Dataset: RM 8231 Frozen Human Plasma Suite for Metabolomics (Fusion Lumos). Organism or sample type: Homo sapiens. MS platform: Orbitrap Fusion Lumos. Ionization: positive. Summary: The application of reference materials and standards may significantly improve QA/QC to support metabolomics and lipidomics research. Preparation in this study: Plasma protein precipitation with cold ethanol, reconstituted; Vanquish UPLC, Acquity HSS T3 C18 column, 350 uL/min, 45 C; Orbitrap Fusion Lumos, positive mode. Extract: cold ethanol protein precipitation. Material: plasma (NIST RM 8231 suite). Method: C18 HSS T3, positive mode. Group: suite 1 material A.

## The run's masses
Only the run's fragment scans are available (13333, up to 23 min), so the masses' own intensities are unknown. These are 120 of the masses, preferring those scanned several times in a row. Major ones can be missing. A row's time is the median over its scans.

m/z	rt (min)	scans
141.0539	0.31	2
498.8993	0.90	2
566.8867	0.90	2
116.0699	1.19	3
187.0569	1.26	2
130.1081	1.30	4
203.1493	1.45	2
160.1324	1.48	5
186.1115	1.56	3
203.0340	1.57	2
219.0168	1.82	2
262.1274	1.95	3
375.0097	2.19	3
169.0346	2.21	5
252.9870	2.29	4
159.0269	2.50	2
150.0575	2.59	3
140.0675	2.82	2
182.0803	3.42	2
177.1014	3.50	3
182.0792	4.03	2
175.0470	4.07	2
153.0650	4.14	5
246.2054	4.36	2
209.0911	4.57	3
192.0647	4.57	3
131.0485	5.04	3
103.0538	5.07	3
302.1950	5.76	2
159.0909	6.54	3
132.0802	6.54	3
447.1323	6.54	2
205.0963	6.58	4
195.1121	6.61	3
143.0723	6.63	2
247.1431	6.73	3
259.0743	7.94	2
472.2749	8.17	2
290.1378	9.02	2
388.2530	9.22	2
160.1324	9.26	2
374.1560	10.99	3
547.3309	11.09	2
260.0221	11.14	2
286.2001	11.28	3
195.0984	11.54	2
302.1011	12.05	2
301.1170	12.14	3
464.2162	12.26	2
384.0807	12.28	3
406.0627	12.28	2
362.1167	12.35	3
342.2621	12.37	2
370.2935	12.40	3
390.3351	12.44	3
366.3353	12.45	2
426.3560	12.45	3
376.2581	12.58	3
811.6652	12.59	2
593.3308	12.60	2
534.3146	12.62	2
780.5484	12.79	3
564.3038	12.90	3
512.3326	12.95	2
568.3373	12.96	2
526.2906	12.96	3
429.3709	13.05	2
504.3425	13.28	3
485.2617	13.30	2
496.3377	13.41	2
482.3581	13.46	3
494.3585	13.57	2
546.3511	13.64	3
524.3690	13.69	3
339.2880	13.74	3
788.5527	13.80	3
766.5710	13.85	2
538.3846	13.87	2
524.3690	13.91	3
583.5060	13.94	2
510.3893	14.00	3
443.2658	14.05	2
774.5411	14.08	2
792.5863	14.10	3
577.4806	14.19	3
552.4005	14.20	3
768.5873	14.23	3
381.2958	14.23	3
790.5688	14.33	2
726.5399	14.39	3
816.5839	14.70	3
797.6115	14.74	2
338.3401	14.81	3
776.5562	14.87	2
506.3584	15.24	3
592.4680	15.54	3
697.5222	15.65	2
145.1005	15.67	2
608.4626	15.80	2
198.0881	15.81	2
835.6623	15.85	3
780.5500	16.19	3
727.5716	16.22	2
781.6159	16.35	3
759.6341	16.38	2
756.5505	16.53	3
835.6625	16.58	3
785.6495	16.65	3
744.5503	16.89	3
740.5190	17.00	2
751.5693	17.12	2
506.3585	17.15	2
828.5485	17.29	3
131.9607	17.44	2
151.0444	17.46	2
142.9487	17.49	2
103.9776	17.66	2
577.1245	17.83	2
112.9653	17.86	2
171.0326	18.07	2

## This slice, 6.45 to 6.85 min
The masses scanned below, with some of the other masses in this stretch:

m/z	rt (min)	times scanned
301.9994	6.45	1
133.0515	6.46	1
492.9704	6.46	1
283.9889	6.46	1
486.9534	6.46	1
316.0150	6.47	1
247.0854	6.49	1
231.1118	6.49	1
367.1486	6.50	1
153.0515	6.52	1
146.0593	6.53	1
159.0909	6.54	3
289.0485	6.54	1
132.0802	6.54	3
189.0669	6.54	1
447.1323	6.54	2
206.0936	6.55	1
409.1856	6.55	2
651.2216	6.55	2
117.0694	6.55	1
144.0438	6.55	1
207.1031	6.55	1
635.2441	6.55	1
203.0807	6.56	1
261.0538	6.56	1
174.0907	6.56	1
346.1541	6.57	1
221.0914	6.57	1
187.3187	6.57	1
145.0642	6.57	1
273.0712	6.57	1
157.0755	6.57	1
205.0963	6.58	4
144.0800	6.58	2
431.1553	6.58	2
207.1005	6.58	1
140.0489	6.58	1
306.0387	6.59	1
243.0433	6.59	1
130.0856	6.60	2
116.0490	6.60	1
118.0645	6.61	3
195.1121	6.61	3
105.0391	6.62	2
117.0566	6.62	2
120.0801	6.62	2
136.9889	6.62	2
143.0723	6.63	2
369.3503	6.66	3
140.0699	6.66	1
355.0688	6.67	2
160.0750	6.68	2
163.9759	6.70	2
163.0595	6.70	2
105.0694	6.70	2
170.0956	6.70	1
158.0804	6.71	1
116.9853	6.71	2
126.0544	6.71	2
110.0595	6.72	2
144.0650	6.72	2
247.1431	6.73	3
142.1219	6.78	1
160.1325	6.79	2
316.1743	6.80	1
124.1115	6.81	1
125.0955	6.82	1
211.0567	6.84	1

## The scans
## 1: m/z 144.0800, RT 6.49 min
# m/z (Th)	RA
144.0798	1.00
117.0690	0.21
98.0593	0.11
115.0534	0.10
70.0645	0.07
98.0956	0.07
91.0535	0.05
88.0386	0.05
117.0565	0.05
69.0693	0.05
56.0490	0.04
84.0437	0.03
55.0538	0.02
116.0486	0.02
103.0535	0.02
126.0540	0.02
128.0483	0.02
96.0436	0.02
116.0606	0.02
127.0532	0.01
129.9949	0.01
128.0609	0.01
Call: Composition C10H10N+; not identified further.
Fragment ions:
55.0538: C4H7+
56.0490: C3H6N+
91.0535: C7H7+
103.0535: C8H7+
115.0534: C9H7+
116.0486: C8H6N+
117.0565: C8H7N+•
117.0690: C9H9+
127.0532: C10H7+
128.0483: C9H6N+
144.0798: C10H10N+ precursor

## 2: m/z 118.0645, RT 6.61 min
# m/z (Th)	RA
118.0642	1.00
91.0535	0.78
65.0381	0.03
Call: Composition C8H8N+; not identified further. Possibly formed in the source.
Fragment ions:
65.0381: C5H5+
91.0535: C7H7+

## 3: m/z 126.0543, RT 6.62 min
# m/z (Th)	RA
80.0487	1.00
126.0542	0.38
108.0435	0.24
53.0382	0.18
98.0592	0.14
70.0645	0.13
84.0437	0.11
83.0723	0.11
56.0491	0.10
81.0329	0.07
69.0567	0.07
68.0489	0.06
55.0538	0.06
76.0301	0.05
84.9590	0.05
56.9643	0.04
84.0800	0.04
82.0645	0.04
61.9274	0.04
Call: C6H8NO2+; most likely C6H7NO2 as [M+H]+. No structure assigned.
Structure candidates for C6H7NO2 [M+H]+, most likely first:
4-Aminocatechol, Nc1ccc(O)c(O)c1, p=0.11
4-iminocyclohexa-1,5-diene-1,3-diol, N=C1C=CC(O)=CC1O, p=0.04
3-aminobenzene-1,2-diol, Nc1cccc(O)c1O, p=0.03
something else, p=0.82
Fragment ions:
53.0382: C4H5+
55.0538: C4H7+
56.0491: C3H6N+
68.0489: C4H6N+
70.0645: C4H8N+
80.0487: C5H6N+
81.0329: C5H5O+
84.0437: C4H6NO+
98.0592: C5H8NO+
108.0435: C6H6NO+
126.0542: C6H8NO2+ precursor

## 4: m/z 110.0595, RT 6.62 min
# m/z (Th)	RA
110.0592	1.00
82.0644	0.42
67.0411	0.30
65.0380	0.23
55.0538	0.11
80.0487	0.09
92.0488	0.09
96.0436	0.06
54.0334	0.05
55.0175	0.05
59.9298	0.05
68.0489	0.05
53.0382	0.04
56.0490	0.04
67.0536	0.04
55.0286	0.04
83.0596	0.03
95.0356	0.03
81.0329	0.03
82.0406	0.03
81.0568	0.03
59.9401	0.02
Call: C6H8NO+; most likely C6H7NO as [M+H]+. No structure assigned.
Fragment ions:
53.0382: C4H5+
54.0334: C3H4N+
55.0175: C3H3O+
55.0538: C4H7+
56.0490: C3H6N+
65.0380: C5H5+
67.0536: C5H7+
68.0489: C4H6N+
80.0487: C5H6N+
81.0329: C5H5O+
82.0644: C5H8N+
92.0488: C6H6N+
96.0436: C5H6NO+
110.0592: C6H8NO+ precursor

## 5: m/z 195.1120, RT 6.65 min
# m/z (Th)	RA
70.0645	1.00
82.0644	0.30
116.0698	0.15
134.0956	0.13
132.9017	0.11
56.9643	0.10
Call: Composition C10H15N2O2+; not identified further. Likely class: Carboxylic acids and derivatives.
Structure candidates, most likely first:
2-amino-5-pyridin-1-ium-1-ylpentanoic acid, NC(CCC[n+]1ccccc1)C(=O)O as [M]+, p=0.08
O=C1C2CCCN2C(=O)C2CCCN12 as [M+H]+, p=0.05
something else, p=0.87
Fragment ions:
70.0645: C4H8N+
82.0644: C5H8N+
116.0698: C5H10NO2+
134.0956: C9H12N+

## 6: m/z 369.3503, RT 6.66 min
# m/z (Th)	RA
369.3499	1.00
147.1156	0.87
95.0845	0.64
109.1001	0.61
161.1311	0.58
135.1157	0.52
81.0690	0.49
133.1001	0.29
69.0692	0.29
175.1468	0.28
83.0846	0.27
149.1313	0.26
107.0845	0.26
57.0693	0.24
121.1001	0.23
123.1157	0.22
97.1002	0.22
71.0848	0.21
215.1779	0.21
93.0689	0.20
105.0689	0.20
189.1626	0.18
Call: Composition C27H45+; not identified further. Likely class: Steroids and steroid derivatives.
Fragment ions:
57.0693: C4H9+
69.0692: C5H9+
71.0848: C5H11+
81.0690: C6H9+
83.0846: C6H11+
93.0689: C7H9+
95.0845: C7H11+
97.1002: C7H13+
105.0689: C8H9+
107.0845: C8H11+
109.1001: C8H13+
121.1001: C9H13+
123.1157: C9H15+
133.1001: C10H13+
135.1157: C10H15+
147.1156: C11H15+
149.1313: C11H17+
161.1311: C12H17+
175.1468: C13H19+
189.1626: C14H21+
215.1779: C16H23+
369.3499: C27H45+ precursor

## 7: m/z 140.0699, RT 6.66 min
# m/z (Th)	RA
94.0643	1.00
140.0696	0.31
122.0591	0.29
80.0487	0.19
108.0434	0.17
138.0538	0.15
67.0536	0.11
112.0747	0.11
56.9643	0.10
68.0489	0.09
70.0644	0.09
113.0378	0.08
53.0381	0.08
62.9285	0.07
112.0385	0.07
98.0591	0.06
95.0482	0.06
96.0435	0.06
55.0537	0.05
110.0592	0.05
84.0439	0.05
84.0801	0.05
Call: Composition C7H10NO2+; not identified further.
Fragment ions:
53.0381: C4H5+
55.0537: C4H7+
67.0536: C5H7+
68.0489: C4H6N+
70.0644: C4H8N+
80.0487: C5H6N+
84.0439: C4H6NO+
84.0801: C5H10N+
94.0643: C6H8N+
95.0482: C6H7O+
96.0435: C5H6NO+
98.0591: C5H8NO+
108.0434: C6H6NO+
110.0592: C6H8NO+
112.0385: C5H6NO2+
112.0747: C6H10NO+
122.0591: C7H8NO+
140.0696: C7H10NO2+ precursor

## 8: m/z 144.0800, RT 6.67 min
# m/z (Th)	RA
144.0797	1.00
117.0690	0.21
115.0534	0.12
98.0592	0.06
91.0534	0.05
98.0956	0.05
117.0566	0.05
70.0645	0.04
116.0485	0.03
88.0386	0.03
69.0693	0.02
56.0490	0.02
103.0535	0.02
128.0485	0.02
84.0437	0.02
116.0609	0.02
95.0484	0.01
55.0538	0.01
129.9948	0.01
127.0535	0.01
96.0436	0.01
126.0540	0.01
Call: Composition C10H10N+; not identified further.
Fragment ions:
55.0538: C4H7+
56.0490: C3H6N+
91.0534: C7H7+
103.0535: C8H7+
115.0534: C9H7+
116.0485: C8H6N+
117.0566: C8H7N+•
117.0690: C9H9+
127.0535: C10H7+
128.0485: C9H6N+
144.0797: C10H10N+ precursor

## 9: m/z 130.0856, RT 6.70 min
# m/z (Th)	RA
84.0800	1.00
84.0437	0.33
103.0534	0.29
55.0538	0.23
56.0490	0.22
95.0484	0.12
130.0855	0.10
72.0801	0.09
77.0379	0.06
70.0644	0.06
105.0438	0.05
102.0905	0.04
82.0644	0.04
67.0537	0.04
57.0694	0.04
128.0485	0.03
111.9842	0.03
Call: Composition C6H12NO2+; not identified further.
Fragment ions:
55.0538: C4H7+
56.0490: C3H6N+
67.0537: C5H7+
70.0644: C4H8N+
72.0801: C4H10N+
77.0379: C6H5+
82.0644: C5H8N+
84.0437: C4H6NO+
84.0800: C5H10N+
95.0484: C6H7O+
102.0905: C5H12NO+
130.0855: C6H12NO2+ precursor

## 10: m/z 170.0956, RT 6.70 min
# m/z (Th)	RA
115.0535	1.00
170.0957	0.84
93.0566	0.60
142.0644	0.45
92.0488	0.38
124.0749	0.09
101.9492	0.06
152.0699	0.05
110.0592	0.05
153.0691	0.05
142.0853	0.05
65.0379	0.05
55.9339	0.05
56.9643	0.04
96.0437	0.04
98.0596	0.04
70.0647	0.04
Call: Composition C12H12N+; not identified further.
Fragment ions:
65.0379: C5H5+
92.0488: C6H6N+
93.0566: C6H7N+•
115.0535: C9H7+
142.0644: C10H8N+
153.0691: C12H9+
170.0957: C12H12N+ precursor

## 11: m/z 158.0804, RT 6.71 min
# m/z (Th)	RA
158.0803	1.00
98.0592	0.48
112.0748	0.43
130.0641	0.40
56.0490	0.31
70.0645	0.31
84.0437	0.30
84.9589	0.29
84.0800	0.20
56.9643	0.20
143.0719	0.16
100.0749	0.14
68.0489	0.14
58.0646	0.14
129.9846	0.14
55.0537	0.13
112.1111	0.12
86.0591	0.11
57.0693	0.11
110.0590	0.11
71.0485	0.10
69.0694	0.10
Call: Composition C7H12NO3+; not identified further.
Fragment ions:
55.0537: C4H7+
56.0490: C3H6N+
57.0693: C4H9+
58.0646: C3H8N+
68.0489: C4H6N+
69.0694: C5H9+
70.0645: C4H8N+
71.0485: C4H7O+
84.0437: C4H6NO+
84.0800: C5H10N+
86.0591: C4H8NO+
98.0592: C5H8NO+
100.0749: C5H10NO+
110.0590: C6H8NO+
112.0748: C6H10NO+
158.0803: C7H12NO3+ precursor

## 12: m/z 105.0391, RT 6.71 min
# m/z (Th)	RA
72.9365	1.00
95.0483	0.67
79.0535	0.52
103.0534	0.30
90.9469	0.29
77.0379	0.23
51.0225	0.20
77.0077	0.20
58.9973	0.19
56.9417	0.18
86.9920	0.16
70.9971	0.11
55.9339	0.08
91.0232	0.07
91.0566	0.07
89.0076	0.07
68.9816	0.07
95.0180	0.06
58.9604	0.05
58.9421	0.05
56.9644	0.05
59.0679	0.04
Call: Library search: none. No formula scored well. Mass differences fit C2H4 to 77.0077, C2H6O to 58.9973.

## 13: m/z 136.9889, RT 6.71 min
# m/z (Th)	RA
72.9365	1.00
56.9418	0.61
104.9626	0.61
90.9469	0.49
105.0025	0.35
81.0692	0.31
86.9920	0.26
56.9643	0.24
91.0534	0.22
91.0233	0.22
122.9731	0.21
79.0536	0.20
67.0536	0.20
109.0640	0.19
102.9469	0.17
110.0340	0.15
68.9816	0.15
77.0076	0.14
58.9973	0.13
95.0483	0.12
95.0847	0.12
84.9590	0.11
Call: Reads as iron adduct ion (FeC2H9O3+).

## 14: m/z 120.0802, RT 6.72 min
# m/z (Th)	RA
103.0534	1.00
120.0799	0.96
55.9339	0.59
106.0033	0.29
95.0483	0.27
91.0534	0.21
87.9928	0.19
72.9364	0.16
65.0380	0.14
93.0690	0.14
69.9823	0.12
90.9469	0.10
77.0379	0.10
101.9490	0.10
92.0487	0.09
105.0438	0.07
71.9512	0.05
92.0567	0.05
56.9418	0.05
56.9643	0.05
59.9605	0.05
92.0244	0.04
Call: Composition C8H10N+; not identified further.

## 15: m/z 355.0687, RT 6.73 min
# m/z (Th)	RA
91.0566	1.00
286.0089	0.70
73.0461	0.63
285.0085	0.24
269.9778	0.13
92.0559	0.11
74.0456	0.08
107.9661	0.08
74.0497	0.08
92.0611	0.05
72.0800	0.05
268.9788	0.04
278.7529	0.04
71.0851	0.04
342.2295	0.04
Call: Reads as metal adduct ion. This scan alone may not settle the call.

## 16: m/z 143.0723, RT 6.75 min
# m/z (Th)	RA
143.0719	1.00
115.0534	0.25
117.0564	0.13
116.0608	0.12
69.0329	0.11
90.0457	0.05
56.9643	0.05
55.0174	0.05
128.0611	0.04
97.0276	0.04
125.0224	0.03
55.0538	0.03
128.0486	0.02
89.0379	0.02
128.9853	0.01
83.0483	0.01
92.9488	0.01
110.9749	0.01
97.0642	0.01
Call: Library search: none. No formula scored well. Mass differences fit HCN to 116.0608. Small ions: 128.0486 C9H6N+, 115.0534 C9H7+, 89.0379 C7H5+.

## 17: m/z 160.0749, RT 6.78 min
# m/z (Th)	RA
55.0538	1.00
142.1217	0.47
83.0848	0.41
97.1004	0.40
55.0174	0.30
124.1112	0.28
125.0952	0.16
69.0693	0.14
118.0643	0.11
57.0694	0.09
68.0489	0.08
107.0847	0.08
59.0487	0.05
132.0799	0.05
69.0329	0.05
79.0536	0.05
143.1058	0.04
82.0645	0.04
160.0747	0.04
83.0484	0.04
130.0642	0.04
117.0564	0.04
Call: Composition C10H10NO+; not identified further. This scan alone may not settle the call. Some main peaks are unassigned, so the spectrum may be mixed.

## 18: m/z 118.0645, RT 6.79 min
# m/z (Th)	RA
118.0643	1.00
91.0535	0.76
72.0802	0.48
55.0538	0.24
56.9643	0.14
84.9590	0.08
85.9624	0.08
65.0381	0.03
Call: Tentative composition C8H8N+. Possibly formed in the source.

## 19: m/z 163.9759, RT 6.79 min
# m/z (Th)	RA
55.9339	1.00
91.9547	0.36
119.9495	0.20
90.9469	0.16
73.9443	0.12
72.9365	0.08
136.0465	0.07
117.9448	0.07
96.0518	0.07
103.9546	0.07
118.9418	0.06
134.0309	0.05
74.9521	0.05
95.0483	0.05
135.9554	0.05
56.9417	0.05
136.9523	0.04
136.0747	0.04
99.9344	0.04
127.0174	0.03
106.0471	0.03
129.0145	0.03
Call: Reads as inorganic or metal-containing ion.

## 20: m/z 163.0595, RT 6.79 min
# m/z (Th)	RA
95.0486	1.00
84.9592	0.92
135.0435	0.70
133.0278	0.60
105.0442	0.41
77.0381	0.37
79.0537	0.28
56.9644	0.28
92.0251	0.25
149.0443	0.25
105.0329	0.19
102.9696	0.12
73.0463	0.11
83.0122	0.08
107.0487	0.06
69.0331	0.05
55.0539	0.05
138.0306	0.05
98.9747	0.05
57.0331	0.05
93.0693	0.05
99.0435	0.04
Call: Tentative composition C6H11O5+.

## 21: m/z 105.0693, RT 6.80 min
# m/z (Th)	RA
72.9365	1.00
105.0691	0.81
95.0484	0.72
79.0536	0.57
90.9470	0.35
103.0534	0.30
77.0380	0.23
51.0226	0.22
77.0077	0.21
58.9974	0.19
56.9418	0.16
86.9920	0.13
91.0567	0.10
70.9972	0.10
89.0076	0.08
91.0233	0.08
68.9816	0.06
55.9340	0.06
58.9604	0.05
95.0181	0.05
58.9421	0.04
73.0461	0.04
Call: Tentative composition C8H9+.

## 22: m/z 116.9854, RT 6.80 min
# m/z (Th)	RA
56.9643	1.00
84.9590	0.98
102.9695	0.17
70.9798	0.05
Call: Reads as inorganic or metal-containing ion.

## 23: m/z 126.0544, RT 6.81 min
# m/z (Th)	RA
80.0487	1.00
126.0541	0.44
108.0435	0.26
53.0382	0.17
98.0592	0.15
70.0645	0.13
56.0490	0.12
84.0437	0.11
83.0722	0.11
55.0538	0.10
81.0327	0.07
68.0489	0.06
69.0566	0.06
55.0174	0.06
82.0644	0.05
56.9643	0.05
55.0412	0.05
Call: Composition C6H8NO2+; not identified further.
Fragment ions:
53.0382: C4H5+
55.0174: C3H3O+
55.0538: C4H7+
56.0490: C3H6N+
68.0489: C4H6N+
70.0645: C4H8N+
80.0487: C5H6N+
81.0327: C5H5O+
82.0644: C5H8N+
84.0437: C4H6NO+
98.0592: C5H8NO+
108.0435: C6H6NO+
126.0541: C6H8NO2+ precursor

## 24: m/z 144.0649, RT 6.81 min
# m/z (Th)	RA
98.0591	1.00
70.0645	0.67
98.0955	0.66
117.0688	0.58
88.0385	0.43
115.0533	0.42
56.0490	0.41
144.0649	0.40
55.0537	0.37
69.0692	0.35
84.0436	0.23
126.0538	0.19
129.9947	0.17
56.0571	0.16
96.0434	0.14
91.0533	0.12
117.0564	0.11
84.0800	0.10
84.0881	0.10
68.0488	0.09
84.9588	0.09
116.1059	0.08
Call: Composition C6H10NO3+; not identified further.
Fragment ions:
55.0537: C4H7+
56.0490: C3H6N+
68.0488: C4H6N+
69.0692: C5H9+
70.0645: C4H8N+
84.0436: C4H6NO+
88.0385: C3H6NO2+
96.0434: C5H6NO+
98.0591: C5H8NO+
126.0538: C6H8NO2+
144.0649: C6H10NO3+ precursor

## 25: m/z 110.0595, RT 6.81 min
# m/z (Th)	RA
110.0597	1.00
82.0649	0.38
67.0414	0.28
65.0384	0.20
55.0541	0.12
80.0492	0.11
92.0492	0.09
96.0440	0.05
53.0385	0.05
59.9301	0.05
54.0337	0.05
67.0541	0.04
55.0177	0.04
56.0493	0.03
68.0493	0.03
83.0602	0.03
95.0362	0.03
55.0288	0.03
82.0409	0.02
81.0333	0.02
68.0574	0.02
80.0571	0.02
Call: Composition C6H8NO+; not identified further. Possibly formed in the source.
Fragment ions:
53.0385: C4H5+
54.0337: C3H4N+
55.0177: C3H3O+
55.0541: C4H7+
56.0493: C3H6N+
65.0384: C5H5+
67.0541: C5H7+
68.0493: C4H6N+
80.0492: C5H6N+
81.0333: C5H5O+
82.0649: C5H8N+
92.0492: C6H6N+
96.0440: C5H6NO+
110.0597: C6H8NO+ precursor

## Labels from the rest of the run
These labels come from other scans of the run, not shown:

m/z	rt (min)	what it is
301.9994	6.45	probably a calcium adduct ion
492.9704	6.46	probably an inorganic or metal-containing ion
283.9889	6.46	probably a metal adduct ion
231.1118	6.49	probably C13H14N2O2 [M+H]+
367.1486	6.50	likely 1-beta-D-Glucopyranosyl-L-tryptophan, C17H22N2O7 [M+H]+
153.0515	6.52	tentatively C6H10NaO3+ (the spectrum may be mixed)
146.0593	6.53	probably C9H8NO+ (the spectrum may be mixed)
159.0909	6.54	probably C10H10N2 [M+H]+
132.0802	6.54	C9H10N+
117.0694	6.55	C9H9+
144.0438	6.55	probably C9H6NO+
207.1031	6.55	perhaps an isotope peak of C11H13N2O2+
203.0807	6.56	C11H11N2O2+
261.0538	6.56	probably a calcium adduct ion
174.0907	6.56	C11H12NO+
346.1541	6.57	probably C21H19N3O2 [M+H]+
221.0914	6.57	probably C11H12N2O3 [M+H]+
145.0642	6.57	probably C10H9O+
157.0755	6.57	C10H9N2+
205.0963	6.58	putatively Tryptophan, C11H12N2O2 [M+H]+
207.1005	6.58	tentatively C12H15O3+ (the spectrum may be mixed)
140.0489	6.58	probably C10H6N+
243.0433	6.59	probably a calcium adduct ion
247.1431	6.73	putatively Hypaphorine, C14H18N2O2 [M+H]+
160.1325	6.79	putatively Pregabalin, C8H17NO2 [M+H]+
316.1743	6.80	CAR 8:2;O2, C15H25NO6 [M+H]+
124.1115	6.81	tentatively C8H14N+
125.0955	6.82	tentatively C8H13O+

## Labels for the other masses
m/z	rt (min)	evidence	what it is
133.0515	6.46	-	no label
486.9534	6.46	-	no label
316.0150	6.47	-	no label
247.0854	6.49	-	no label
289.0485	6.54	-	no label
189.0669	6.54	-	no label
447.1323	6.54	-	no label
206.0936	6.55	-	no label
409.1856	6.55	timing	probably [2M+H]+ of the molecule that gives 205.0963 (putatively Tryptophan)
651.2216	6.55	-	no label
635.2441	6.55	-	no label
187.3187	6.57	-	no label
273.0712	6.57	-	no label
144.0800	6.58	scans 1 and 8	C10H10N+
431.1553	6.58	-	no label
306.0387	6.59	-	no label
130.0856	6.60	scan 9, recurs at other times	C6H12NO2+ (perhaps background, or a peak's tail)
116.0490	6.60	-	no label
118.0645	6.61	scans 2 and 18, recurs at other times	C8H8N+ (perhaps background, or a peak's tail)
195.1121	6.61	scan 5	C10H15N2O2+
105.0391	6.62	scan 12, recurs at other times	no label (perhaps background, or a peak's tail)
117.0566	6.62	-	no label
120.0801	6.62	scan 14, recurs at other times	probably C8H10N+ (perhaps background, or a peak's tail)
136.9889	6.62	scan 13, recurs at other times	probably an iron adduct ion (perhaps background, or a peak's tail)
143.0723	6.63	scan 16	no label
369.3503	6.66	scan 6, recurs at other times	C27H45+ (perhaps background, or a peak's tail)
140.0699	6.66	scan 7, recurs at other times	C7H10NO2+ (perhaps background, or a peak's tail)
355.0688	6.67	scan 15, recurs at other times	probably a metal adduct ion (perhaps background, or a peak's tail)
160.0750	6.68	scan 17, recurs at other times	probably C10H10NO+ (the spectrum may be mixed) (perhaps background, or a peak's tail)
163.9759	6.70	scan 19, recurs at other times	probably an inorganic or metal-containing ion (perhaps background, or a peak's tail)
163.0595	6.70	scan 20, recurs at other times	tentatively C6H11O5+ (perhaps background, or a peak's tail)
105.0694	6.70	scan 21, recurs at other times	tentatively C8H9+ (perhaps background, or a peak's tail)
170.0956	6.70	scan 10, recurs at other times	C12H12N+ (perhaps background, or a peak's tail)
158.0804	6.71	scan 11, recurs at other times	C7H12NO3+ (perhaps background, or a peak's tail)
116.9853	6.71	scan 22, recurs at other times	probably an inorganic or metal-containing ion (perhaps background, or a peak's tail)
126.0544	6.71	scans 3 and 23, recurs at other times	probably C6H7NO2 [M+H]+ (perhaps background, or a peak's tail)
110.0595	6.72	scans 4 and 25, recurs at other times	probably C6H7NO [M+H]+ (perhaps background, or a peak's tail)
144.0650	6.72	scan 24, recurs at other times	C6H10NO3+ (perhaps background, or a peak's tail)
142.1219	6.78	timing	probably [M+H-H2O]+ of the molecule that gives 160.1325 (putatively Pregabalin)
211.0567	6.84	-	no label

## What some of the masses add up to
- At 6.58 min, 2 masses probably come from one molecule, putatively Tryptophan (C11H12N2O2): 205.0963 [M+H]+ and 409.1856 [2M+H]+.
- At 6.79 min, 2 masses probably come from one molecule, putatively Pregabalin (C8H17NO2): 160.1325 [M+H]+ and 142.1219 [M+H-H2O]+.